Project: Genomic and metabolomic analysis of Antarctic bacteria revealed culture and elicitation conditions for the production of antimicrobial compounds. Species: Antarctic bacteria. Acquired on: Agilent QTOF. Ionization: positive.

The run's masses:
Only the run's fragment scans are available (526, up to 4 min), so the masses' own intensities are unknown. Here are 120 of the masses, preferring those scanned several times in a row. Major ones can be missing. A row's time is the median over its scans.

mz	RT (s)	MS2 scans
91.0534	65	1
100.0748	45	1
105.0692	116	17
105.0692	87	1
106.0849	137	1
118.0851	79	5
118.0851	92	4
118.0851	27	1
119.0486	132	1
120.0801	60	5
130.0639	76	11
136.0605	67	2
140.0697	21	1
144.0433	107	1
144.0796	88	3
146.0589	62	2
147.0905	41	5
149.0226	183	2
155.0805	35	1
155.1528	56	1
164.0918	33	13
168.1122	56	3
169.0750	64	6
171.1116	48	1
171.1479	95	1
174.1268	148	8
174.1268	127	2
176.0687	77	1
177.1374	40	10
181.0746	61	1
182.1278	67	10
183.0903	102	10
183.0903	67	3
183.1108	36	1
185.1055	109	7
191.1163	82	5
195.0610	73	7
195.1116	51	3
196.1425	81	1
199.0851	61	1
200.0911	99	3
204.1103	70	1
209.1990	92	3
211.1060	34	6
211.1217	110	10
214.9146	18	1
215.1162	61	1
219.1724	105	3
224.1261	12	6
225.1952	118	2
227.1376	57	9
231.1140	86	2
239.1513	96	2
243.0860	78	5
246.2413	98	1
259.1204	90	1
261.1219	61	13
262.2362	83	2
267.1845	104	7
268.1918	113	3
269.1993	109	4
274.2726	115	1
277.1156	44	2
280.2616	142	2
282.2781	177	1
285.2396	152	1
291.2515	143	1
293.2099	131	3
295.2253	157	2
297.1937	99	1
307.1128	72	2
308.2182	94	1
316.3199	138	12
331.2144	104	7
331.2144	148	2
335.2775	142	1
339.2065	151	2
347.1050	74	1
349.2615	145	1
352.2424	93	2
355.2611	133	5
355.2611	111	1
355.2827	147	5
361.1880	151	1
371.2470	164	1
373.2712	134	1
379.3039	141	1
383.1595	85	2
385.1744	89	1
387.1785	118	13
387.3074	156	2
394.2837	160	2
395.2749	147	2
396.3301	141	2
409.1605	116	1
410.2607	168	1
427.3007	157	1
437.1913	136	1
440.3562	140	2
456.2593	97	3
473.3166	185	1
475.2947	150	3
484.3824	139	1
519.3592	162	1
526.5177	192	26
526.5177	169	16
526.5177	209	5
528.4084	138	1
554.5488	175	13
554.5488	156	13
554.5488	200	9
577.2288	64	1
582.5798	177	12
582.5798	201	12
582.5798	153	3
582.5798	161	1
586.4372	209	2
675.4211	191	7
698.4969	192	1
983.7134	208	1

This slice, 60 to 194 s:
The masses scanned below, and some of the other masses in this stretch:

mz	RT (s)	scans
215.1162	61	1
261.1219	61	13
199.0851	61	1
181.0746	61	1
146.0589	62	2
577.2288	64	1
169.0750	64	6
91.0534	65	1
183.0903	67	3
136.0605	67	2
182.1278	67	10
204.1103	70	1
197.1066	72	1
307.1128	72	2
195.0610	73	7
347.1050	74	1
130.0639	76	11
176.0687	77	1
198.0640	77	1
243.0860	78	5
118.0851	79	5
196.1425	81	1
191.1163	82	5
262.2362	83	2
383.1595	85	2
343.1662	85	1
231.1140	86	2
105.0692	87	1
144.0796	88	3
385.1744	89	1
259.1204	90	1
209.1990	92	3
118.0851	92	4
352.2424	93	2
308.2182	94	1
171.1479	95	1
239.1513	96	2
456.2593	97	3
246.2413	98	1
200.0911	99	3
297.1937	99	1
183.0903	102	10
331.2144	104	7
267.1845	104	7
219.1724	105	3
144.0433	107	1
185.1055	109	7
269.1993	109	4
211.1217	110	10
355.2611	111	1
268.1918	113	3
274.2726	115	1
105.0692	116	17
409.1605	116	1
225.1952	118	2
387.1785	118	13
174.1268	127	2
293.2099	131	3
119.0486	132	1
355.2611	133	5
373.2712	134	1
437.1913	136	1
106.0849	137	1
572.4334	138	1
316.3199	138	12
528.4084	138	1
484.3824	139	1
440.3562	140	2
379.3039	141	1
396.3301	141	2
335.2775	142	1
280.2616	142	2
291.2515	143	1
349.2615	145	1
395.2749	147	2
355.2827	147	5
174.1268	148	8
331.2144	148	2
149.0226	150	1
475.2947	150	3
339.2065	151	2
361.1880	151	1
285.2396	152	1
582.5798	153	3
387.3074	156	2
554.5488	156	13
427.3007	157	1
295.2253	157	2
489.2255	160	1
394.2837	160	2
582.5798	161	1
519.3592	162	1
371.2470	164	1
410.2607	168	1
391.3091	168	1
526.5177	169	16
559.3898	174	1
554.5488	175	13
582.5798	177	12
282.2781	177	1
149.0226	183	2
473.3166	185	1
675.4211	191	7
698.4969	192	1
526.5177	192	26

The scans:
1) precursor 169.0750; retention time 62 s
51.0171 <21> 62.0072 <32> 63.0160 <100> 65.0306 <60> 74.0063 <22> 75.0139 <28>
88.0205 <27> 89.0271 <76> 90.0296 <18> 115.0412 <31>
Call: Composition C11H9N2+; not identified further. A better scan would help confirm this. Much of the strong signal is not assigned to this ion.

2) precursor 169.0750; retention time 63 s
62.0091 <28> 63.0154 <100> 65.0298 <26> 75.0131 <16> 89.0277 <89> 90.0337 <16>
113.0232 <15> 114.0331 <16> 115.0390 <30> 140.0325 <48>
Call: Composition C11H9N2+; not identified further. A better scan would help confirm this. Much of the strong signal is not assigned to this ion.

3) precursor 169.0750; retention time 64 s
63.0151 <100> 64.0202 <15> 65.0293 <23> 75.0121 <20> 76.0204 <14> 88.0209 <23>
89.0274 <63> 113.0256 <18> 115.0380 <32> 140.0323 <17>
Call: Composition C11H9N2+; not identified further. A better scan would help confirm this. Much of the strong signal is not assigned to this ion.

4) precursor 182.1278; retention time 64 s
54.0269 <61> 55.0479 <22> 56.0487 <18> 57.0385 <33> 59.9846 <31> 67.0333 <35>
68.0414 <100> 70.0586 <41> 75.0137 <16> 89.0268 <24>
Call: Best ion formula, uncertain: C9H16N3O+. A better scan would help confirm this. Much of the strong signal is not assigned to this ion.

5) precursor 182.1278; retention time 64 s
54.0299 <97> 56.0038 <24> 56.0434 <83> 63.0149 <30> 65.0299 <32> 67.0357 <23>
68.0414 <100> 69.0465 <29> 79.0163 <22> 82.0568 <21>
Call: Best ion formula, uncertain: C9H16N3O+. A better scan would help confirm this. Much of the strong signal is not assigned to this ion.

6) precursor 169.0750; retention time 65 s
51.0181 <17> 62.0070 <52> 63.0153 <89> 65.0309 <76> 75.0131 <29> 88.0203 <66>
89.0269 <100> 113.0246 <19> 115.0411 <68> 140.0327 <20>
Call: Composition C11H9N2+; not identified further. A better scan would help confirm this. Much of the strong signal is not assigned to this ion.

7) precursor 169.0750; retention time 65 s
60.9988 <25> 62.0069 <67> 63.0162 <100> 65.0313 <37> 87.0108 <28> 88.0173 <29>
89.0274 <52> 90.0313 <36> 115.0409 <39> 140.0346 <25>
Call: Composition C11H9N2+; not identified further. A better scan would help confirm this. Much of the strong signal is not assigned to this ion.

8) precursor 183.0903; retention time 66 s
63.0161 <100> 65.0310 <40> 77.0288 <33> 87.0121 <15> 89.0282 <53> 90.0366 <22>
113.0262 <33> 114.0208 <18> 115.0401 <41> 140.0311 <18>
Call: Best ion formula, uncertain: C12H11N2+. A better scan would help confirm this. Much of the strong signal is not assigned to this ion.

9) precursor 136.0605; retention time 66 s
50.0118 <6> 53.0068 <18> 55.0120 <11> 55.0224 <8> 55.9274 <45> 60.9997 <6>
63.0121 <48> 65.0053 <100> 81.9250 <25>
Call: Best ion formula, uncertain: C5H6N5+. A better scan would help confirm this. Much of the strong signal is not assigned to this ion.

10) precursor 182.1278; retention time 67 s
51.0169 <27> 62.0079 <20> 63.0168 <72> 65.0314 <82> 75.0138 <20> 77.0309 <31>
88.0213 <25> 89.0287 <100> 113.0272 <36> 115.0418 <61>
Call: Best ion formula, uncertain: C9H16N3O+. A better scan would help confirm this. Much of the strong signal is not assigned to this ion.

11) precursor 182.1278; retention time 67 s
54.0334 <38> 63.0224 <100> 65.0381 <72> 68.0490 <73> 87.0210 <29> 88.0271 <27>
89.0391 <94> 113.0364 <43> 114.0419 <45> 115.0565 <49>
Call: Best ion formula, uncertain: C9H16N3O+. (p = 0.60).
Peak assignments:
- 54.0334 = C3H4N+
- 63.0224 = C5H3+
- 65.0381 = C5H5+
- 68.0490 = C4H6N+
- 89.0391 = C7H5+

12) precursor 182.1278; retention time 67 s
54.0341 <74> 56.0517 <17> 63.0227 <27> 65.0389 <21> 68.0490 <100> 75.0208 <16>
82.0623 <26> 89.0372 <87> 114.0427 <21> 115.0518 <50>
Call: Best ion formula, uncertain: C9H16N3O+. (p = 0.60).
Peak assignments:
- 54.0341 = C3H4N+
- 63.0227 = C5H3+
- 65.0389 = C5H5+
- 68.0490 = C4H6N+
- 89.0372 = C7H5+

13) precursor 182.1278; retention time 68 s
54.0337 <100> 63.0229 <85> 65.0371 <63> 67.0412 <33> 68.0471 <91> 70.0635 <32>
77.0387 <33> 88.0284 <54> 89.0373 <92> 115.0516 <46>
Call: Best ion formula, uncertain: C9H16N3O+. A better scan would help confirm this. Much of the strong signal is not assigned to this ion.

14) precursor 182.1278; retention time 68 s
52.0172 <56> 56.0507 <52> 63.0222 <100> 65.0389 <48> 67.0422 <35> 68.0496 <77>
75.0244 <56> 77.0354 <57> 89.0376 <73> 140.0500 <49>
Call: Best ion formula, uncertain: C9H16N3O+. A better scan would help confirm this. Much of the strong signal is not assigned to this ion.

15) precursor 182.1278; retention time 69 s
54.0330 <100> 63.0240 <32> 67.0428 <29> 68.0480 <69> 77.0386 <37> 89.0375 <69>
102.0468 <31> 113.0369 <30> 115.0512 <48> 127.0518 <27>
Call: Best ion formula, uncertain: C9H16N3O+. (p = 0.60).
Peak assignments:
- 54.0330 = C3H4N+
- 63.0240 = C5H3+
- 68.0480 = C4H6N+
- 77.0386 = C6H5+
- 89.0375 = C7H5+

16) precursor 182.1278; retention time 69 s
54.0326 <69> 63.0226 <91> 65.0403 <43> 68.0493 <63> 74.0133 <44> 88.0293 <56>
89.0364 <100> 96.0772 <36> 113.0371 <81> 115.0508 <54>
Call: Best ion formula, uncertain: C9H16N3O+. A better scan would help confirm this. Much of the strong signal is not assigned to this ion.

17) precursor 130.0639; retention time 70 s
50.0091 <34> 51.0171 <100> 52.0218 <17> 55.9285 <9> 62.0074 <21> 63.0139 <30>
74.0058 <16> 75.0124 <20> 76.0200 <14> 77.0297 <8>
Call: Best ion formula, uncertain: C9H8N+. Much of the strong signal is not assigned to this ion.

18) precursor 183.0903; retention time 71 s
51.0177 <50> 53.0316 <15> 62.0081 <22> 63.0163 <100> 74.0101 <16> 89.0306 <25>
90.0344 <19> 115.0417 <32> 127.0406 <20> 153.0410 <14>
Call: Best ion formula, uncertain: C12H11N2+. A better scan would help confirm this. Much of the strong signal is not assigned to this ion.

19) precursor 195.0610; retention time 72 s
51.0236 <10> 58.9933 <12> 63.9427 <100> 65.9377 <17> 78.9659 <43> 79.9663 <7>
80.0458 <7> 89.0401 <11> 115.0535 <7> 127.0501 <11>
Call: Best ion formula, uncertain: C8H12NaO4+. Another ion of the same compound would help confirm this. Much of the strong signal is not assigned to this ion.

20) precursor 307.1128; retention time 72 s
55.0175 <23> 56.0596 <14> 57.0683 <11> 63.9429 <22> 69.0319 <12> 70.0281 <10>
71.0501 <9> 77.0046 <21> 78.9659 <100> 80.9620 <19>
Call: By mass alone: 71.0501 C4H7O+, 70.0281 C3H4NO+, 57.0683 C4H9+, 55.0175 C3H3O+. Tentative formulas, best first: C12H23N2O3S2+ 0.09. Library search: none.

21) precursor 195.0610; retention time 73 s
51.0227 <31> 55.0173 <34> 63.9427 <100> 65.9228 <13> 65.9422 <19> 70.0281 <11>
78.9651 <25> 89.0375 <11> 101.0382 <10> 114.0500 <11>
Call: Best ion formula, uncertain: C8H12NaO4+. Another ion of the same compound would help confirm this. Much of the strong signal is not assigned to this ion.

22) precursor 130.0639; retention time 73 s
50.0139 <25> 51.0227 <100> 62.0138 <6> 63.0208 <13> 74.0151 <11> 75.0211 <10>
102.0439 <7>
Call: Level 2: Quinoline | C9H7N | [M+H]+ | c1ccc2ncccc2c1.
Peak assignments:
- 51.0227 = C4H3+

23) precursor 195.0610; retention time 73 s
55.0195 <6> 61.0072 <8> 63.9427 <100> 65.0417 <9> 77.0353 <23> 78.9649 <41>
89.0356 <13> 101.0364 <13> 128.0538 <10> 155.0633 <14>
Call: Best ion formula, uncertain: C8H12NaO4+. Another ion of the same compound would help confirm this. Much of the strong signal is not assigned to this ion.

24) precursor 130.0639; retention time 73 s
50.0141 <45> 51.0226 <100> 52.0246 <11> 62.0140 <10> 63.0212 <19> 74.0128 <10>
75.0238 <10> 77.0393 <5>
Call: C9H7N, seen as [M+H]+. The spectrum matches Quinoline, c1ccc2ncccc2c1 (MSI level 2).
Peak assignments:
- 51.0226 = C4H3+
- 63.0212 = C5H3+
- 77.0393 = C6H5+ phenyl

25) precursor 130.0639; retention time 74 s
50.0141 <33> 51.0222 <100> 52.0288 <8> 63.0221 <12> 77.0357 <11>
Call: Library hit: Quinoline; C9H7N; [M+H]+; c1cnc2ccccc2c1.
Peak assignments:
- 51.0222 = C4H3+
- 63.0221 = C5H3+

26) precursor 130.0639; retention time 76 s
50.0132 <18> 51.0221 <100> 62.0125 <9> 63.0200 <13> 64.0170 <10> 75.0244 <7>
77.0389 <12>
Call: [M+H]+, C9H7N, c1ccc2ncccc2c1, Quinoline [level 2].
Peak assignments:
- 51.0221 = C4H3+
- 77.0389 = C6H5+ phenyl

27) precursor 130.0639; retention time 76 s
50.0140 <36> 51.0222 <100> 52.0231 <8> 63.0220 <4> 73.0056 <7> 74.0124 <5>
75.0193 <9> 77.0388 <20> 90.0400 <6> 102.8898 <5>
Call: Putatively Quinoline (C9H7N, [M+H]+): c1ccc2ncccc2c1.
Peak assignments:
- 51.0222 = C4H3+
- 63.0220 = C5H3+
- 77.0388 = C6H5+ phenyl

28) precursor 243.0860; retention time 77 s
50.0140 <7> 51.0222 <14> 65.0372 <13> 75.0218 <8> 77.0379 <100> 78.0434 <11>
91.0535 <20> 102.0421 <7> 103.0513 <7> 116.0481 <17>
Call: [M+H]+ of lumichrome (C12H10N4O2); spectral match. Cc1cc2nc3[nH]c(=O)[nH]c(=O)c3nc2cc1C.
Peak assignments:
- 51.0222 = C4H3+
- 65.0372 = C5H5+
- 77.0379 = C6H5+ phenyl
- 91.0535 = C7H7+
- 116.0481 = C8H6N+

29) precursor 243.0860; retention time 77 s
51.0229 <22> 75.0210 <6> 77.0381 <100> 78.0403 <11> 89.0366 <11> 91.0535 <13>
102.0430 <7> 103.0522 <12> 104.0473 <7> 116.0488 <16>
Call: Level 3: C12H10N4O2 | [M+H]+ | lumichrome or isomer | Cc1cc2nc3[nH]c(=O)[nH]c(=O)c3nc2cc1C.
Peak assignments:
- 51.0229 = C4H3+
- 77.0381 = C6H5+
- 91.0535 = C7H7+
- 116.0488 = C8H6N+

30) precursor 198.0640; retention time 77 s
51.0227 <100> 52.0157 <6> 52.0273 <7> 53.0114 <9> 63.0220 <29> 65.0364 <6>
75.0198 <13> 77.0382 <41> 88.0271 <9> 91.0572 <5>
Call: Tentative formulas, best first: C11H8N3O+ 0.08. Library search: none.

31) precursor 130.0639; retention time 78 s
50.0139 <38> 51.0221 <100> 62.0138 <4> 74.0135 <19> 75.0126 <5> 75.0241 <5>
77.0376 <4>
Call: Putatively Quinoline (C9H7N, [M+H]+): c1ccc2ncccc2c1.
Peak assignments:
- 51.0221 = C4H3+
- 77.0376 = C6H5+ phenyl

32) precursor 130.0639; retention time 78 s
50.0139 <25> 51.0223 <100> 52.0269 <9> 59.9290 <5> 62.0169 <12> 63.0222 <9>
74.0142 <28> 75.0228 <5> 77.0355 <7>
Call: Neutral formula C9H7N ([M+H]+); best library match Quinoline, SMILES c1ccc2ncccc2c1.
Peak assignments:
- 51.0223 = C4H3+
- 63.0222 = C5H3+

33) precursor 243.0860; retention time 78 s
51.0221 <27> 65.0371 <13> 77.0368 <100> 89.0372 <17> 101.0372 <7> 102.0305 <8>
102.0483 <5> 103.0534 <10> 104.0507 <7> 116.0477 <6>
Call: Level 3: C12H10N4O2 | [M+H]+ | lumichrome or isomer | Cc1cc2nc3[nH]c(=O)[nH]c(=O)c3nc2cc1C.
Peak assignments:
- 51.0221 = C4H3+
- 65.0371 = C5H5+
- 77.0368 = C6H5+
- 89.0372 = C7H5+
- 101.0372 = C8H5+
- 103.0534 = C8H7+
- 104.0507 = C7H6N+
- 116.0477 = C8H6N+

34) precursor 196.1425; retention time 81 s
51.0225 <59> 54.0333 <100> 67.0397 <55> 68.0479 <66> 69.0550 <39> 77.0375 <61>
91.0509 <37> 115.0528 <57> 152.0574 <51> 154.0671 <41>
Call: By mass alone: 54.0333 C3H4N+. No confident formula. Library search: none.

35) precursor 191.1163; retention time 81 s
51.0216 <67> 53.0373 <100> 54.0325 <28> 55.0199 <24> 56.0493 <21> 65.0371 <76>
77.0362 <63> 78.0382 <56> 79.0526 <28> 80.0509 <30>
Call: Best ion formula, uncertain: C11H15N2O+. Another ion of the same compound would help confirm this. (p = 0.75).
Peak assignments:
- 51.0216 = C4H3+
- 53.0373 = C4H5+
- 54.0325 = C3H4N+
- 56.0493 = C3H6N+
- 65.0371 = C5H5+
- 79.0526 = C6H7+

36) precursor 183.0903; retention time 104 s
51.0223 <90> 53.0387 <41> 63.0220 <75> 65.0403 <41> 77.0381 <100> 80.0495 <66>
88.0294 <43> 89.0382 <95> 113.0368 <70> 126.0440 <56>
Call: C12H11N2+; most likely C12H10N2 as [M+H]+. No structure assigned. (p = 0.94).
Peak assignments:
- 51.0223 = C4H3+
- 53.0387 = C4H5+
- 63.0220 = C5H3+
- 77.0381 = C6H5+
- 80.0495 = C5H6N+
- 89.0382 = C7H5+
- 113.0368 = C9H5+
Structure candidates for C12H10N2 [M+H]+, most likely first:
- 5,10-dihydrophenazine, c1ccc2c(c1)Nc1ccccc1N2 0.20
- 9H-carbazol-3-amine, Nc1ccc2[nH]c3ccccc3c2c1 0.05
- something else 0.75

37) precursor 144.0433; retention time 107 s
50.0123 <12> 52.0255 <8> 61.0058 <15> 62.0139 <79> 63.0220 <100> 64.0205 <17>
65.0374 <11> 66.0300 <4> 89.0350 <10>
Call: Composition C9H6NO+; not identified further. (p = 1.00).
Peak assignments:
- 63.0220 = C5H3+

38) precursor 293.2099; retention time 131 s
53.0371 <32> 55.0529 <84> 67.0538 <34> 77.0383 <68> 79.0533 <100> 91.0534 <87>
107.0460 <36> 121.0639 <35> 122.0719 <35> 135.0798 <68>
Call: C18H29O3+; most likely C18H28O3 as [M+H]+. No structure assigned. (p = 0.84).
Peak assignments:
- 53.0371 = C4H5+
- 55.0529 = C4H7+
- 67.0538 = C5H7+
- 77.0383 = C6H5+
- 79.0533 = C6H7+
- 91.0534 = C7H7+
- 121.0639 = C8H9O+
- 135.0798 = C9H11O+

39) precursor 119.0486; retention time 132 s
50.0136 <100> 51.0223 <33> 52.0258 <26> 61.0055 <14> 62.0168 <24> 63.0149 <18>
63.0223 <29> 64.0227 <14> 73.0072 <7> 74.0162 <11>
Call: Composition C8H7O+; not identified further. (p = 1.00).
Peak assignments:
- 51.0223 = C4H3+
- 63.0223 = C5H3+

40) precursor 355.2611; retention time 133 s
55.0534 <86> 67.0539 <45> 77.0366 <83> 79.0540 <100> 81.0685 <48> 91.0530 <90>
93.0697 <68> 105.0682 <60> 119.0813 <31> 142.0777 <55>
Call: Composition C24H35O2+; not identified further. Another ion of the same compound would help confirm this. (p = 0.93).
Peak assignments:
- 55.0534 = C4H7+
- 67.0539 = C5H7+
- 79.0540 = C6H7+
- 81.0685 = C6H9+
- 91.0530 = C7H7+
- 93.0697 = C7H9+
- 105.0682 = C8H9+

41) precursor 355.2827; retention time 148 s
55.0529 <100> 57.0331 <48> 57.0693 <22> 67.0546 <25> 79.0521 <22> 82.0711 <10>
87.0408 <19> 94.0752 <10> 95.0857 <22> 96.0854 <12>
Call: Composition C21H39O4+; not identified further. (p = 1.00).
Peak assignments:
- 55.0529 = C4H7+
- 57.0331 = C3H5O+
- 57.0693 = C4H9+
- 67.0546 = C5H7+
- 95.0857 = C7H11+

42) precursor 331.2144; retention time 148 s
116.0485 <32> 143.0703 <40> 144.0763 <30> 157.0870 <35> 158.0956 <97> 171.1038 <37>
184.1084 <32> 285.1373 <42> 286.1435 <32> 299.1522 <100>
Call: Best ion formula, uncertain: C23H27N2+. Much of the strong signal is not assigned to this ion.

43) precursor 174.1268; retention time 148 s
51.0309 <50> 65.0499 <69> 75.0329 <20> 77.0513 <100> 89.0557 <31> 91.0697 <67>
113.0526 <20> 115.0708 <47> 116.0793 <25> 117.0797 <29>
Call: Composition C12H16N+; not identified further. A better scan would help confirm this. Much of the strong signal is not assigned to this ion.

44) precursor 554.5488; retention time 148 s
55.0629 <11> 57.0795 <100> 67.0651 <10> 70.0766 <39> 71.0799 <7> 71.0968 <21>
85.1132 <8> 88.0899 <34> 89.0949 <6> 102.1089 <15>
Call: Best ion formula, uncertain: C35H72NO3+. A better scan would help confirm this. Much of the strong signal is not assigned to this ion.

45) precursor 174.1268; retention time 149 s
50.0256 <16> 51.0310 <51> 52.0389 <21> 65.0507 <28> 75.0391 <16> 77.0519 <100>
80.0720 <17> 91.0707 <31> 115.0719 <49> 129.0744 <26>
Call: Composition C12H16N+; not identified further. A better scan would help confirm this. Much of the strong signal is not assigned to this ion.

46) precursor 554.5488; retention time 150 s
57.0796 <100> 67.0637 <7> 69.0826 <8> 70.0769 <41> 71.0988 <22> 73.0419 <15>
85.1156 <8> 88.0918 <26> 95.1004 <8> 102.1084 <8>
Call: Best ion formula, uncertain: C35H72NO3+. A better scan would help confirm this. Much of the strong signal is not assigned to this ion.

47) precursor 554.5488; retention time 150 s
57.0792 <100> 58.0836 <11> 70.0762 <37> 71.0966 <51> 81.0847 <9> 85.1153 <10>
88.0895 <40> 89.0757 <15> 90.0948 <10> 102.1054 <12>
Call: Best ion formula, uncertain: C35H72NO3+. A better scan would help confirm this. Much of the strong signal is not assigned to this ion.

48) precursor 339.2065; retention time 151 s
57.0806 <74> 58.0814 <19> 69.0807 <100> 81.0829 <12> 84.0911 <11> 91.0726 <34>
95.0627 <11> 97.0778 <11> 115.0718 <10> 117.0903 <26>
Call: Best ion formula, uncertain: C21H27N2O2+. A better scan would help confirm this. Much of the strong signal is not assigned to this ion.

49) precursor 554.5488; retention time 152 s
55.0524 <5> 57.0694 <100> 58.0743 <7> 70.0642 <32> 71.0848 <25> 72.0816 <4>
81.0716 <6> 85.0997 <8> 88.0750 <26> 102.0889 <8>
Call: Best ion formula, uncertain: C35H72NO3+. (p = 0.88).
Peak assignments:
- 55.0524 = C4H7+
- 57.0694 = C4H9+
- 71.0848 = C5H11+
- 85.0997 = C6H13+

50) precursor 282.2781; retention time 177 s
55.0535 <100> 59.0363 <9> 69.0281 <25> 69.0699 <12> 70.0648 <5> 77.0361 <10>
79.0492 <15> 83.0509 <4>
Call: Composition C18H36NO+; not identified further. May be an in-source fragment. (p = 1.00).
Peak assignments:
- 55.0535 = C4H7+
- 69.0699 = C5H9+
- 70.0648 = C4H8N+

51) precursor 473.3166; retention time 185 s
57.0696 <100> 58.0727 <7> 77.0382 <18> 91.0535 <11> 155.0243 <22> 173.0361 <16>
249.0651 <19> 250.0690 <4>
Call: Composition C29H46O3P+; not identified further. (p = 0.98). Class: Benzene and substituted derivatives.
Peak assignments:
- 57.0696 = C4H9+
- 77.0382 = C6H5+
- 91.0535 = C7H7+
- 173.0361 = C7H10O3P+
- 249.0651 = C13H14O3P+

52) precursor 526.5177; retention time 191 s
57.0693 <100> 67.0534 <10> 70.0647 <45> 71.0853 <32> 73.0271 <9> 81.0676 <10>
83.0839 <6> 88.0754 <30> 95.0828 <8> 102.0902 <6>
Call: Composition C33H68NO3+; not identified further. (p = 0.96).
Peak assignments:
- 57.0693 = C4H9+
- 67.0534 = C5H7+
- 71.0853 = C5H11+
- 73.0271 = C3H5O2+
- 83.0839 = C6H11+

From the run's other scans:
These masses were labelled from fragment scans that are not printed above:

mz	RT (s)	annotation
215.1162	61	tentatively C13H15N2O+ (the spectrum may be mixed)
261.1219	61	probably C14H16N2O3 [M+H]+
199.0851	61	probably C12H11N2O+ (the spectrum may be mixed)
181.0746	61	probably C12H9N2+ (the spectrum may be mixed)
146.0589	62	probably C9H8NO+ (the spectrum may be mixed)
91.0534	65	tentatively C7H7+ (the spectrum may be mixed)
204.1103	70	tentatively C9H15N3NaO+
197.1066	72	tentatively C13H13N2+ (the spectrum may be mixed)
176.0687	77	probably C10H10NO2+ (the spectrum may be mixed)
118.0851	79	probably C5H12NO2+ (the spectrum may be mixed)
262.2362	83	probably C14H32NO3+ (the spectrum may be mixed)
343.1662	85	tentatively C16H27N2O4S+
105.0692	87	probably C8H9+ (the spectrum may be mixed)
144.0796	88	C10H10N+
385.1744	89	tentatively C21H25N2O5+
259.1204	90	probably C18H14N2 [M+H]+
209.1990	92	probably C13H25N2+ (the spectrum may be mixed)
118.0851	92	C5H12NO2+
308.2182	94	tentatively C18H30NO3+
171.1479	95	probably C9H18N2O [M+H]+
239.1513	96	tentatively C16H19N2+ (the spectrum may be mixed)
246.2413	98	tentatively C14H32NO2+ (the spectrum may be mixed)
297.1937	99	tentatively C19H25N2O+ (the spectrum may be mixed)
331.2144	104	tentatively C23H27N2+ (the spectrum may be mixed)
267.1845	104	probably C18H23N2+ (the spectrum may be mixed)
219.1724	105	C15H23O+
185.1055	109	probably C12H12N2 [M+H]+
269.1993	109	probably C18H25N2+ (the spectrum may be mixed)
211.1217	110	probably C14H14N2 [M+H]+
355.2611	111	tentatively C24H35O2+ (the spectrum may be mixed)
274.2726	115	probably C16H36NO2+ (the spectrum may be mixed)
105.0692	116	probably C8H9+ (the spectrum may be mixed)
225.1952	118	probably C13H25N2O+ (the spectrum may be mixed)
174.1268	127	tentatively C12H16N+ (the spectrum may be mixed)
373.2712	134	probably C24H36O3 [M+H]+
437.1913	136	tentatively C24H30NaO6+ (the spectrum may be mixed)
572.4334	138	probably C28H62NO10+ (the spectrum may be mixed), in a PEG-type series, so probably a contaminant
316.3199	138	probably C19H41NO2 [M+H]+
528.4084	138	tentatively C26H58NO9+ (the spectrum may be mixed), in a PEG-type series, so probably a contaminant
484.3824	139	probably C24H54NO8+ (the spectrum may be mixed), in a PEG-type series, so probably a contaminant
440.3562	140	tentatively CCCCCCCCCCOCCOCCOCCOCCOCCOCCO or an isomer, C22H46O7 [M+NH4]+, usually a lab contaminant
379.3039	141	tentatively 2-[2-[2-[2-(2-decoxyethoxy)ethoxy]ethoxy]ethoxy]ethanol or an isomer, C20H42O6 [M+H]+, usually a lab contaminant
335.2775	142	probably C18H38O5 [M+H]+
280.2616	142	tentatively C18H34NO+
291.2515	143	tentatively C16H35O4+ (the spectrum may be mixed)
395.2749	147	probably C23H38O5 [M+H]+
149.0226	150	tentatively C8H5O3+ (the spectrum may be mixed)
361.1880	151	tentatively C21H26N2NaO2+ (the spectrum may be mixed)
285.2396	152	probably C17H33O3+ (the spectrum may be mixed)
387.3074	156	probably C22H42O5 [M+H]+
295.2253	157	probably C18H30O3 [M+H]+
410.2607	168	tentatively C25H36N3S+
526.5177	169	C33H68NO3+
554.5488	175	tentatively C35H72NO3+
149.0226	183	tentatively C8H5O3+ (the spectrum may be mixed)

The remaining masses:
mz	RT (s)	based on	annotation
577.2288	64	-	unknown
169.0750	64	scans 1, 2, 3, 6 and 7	probably C11H9N2+ (the spectrum may be mixed)
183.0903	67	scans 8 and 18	tentatively C12H11N2+ (the spectrum may be mixed)
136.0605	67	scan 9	tentatively C5H6N5+ (the spectrum may be mixed)
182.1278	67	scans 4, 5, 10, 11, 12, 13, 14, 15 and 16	tentatively C9H16N3O+ (the spectrum may be mixed)
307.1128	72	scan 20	unknown
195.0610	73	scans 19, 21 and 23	tentatively C8H12NaO4+ (the spectrum may be mixed)
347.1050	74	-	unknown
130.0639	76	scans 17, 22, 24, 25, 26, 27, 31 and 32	putatively Quinoline, C9H7N [M+H]+
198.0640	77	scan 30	unknown
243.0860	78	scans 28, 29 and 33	putatively lumichrome, C12H10N4O2 [M+H]+
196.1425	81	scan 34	unknown
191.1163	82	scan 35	tentatively C11H15N2O+
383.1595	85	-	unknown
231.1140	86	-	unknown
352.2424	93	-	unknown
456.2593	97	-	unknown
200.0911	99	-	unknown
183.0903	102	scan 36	probably C12H10N2 [M+H]+
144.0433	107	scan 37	C9H6NO+
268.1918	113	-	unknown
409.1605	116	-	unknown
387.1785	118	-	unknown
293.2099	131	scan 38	probably C18H28O3 [M+H]+
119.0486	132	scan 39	C8H7O+
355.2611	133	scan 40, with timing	probably [M+H-H2O]+ of the molecule that gives 373.2712 (C24H36O3)
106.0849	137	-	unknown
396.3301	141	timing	probably [M+NH4]+ of the molecule that gives 379.3039 (C20H42O6), usually a lab contaminant
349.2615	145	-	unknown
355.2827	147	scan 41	C21H39O4+
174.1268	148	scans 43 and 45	probably C12H16N+ (the spectrum may be mixed)
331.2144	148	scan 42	tentatively C23H27N2+ (the spectrum may be mixed)
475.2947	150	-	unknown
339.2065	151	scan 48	tentatively C21H27N2O2+ (the spectrum may be mixed)
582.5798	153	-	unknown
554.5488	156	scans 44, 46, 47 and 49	tentatively C35H72NO3+ (the spectrum may be mixed)
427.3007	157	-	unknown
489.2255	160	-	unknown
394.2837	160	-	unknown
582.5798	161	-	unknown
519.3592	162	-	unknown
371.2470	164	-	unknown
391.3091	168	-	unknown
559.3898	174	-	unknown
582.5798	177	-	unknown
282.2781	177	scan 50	C18H36NO+
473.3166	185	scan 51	C29H46O3P+
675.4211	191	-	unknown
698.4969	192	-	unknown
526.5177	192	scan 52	C33H68NO3+

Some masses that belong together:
- At 134 s, 2 masses probably come from one molecule, C24H36O3: 373.2712 [M+H]+ and 355.2611 [M+H-H2O]+.
- At 141 s, 2 masses probably come from one molecule, tentatively 2-[2-[2-[2-(2-decoxyethoxy)ethoxy]ethoxy]ethoxy]ethanol or an isomer (C20H42O6), usually a lab contaminant: 379.3039 [M+H]+ and 396.3301 [M+NH4]+.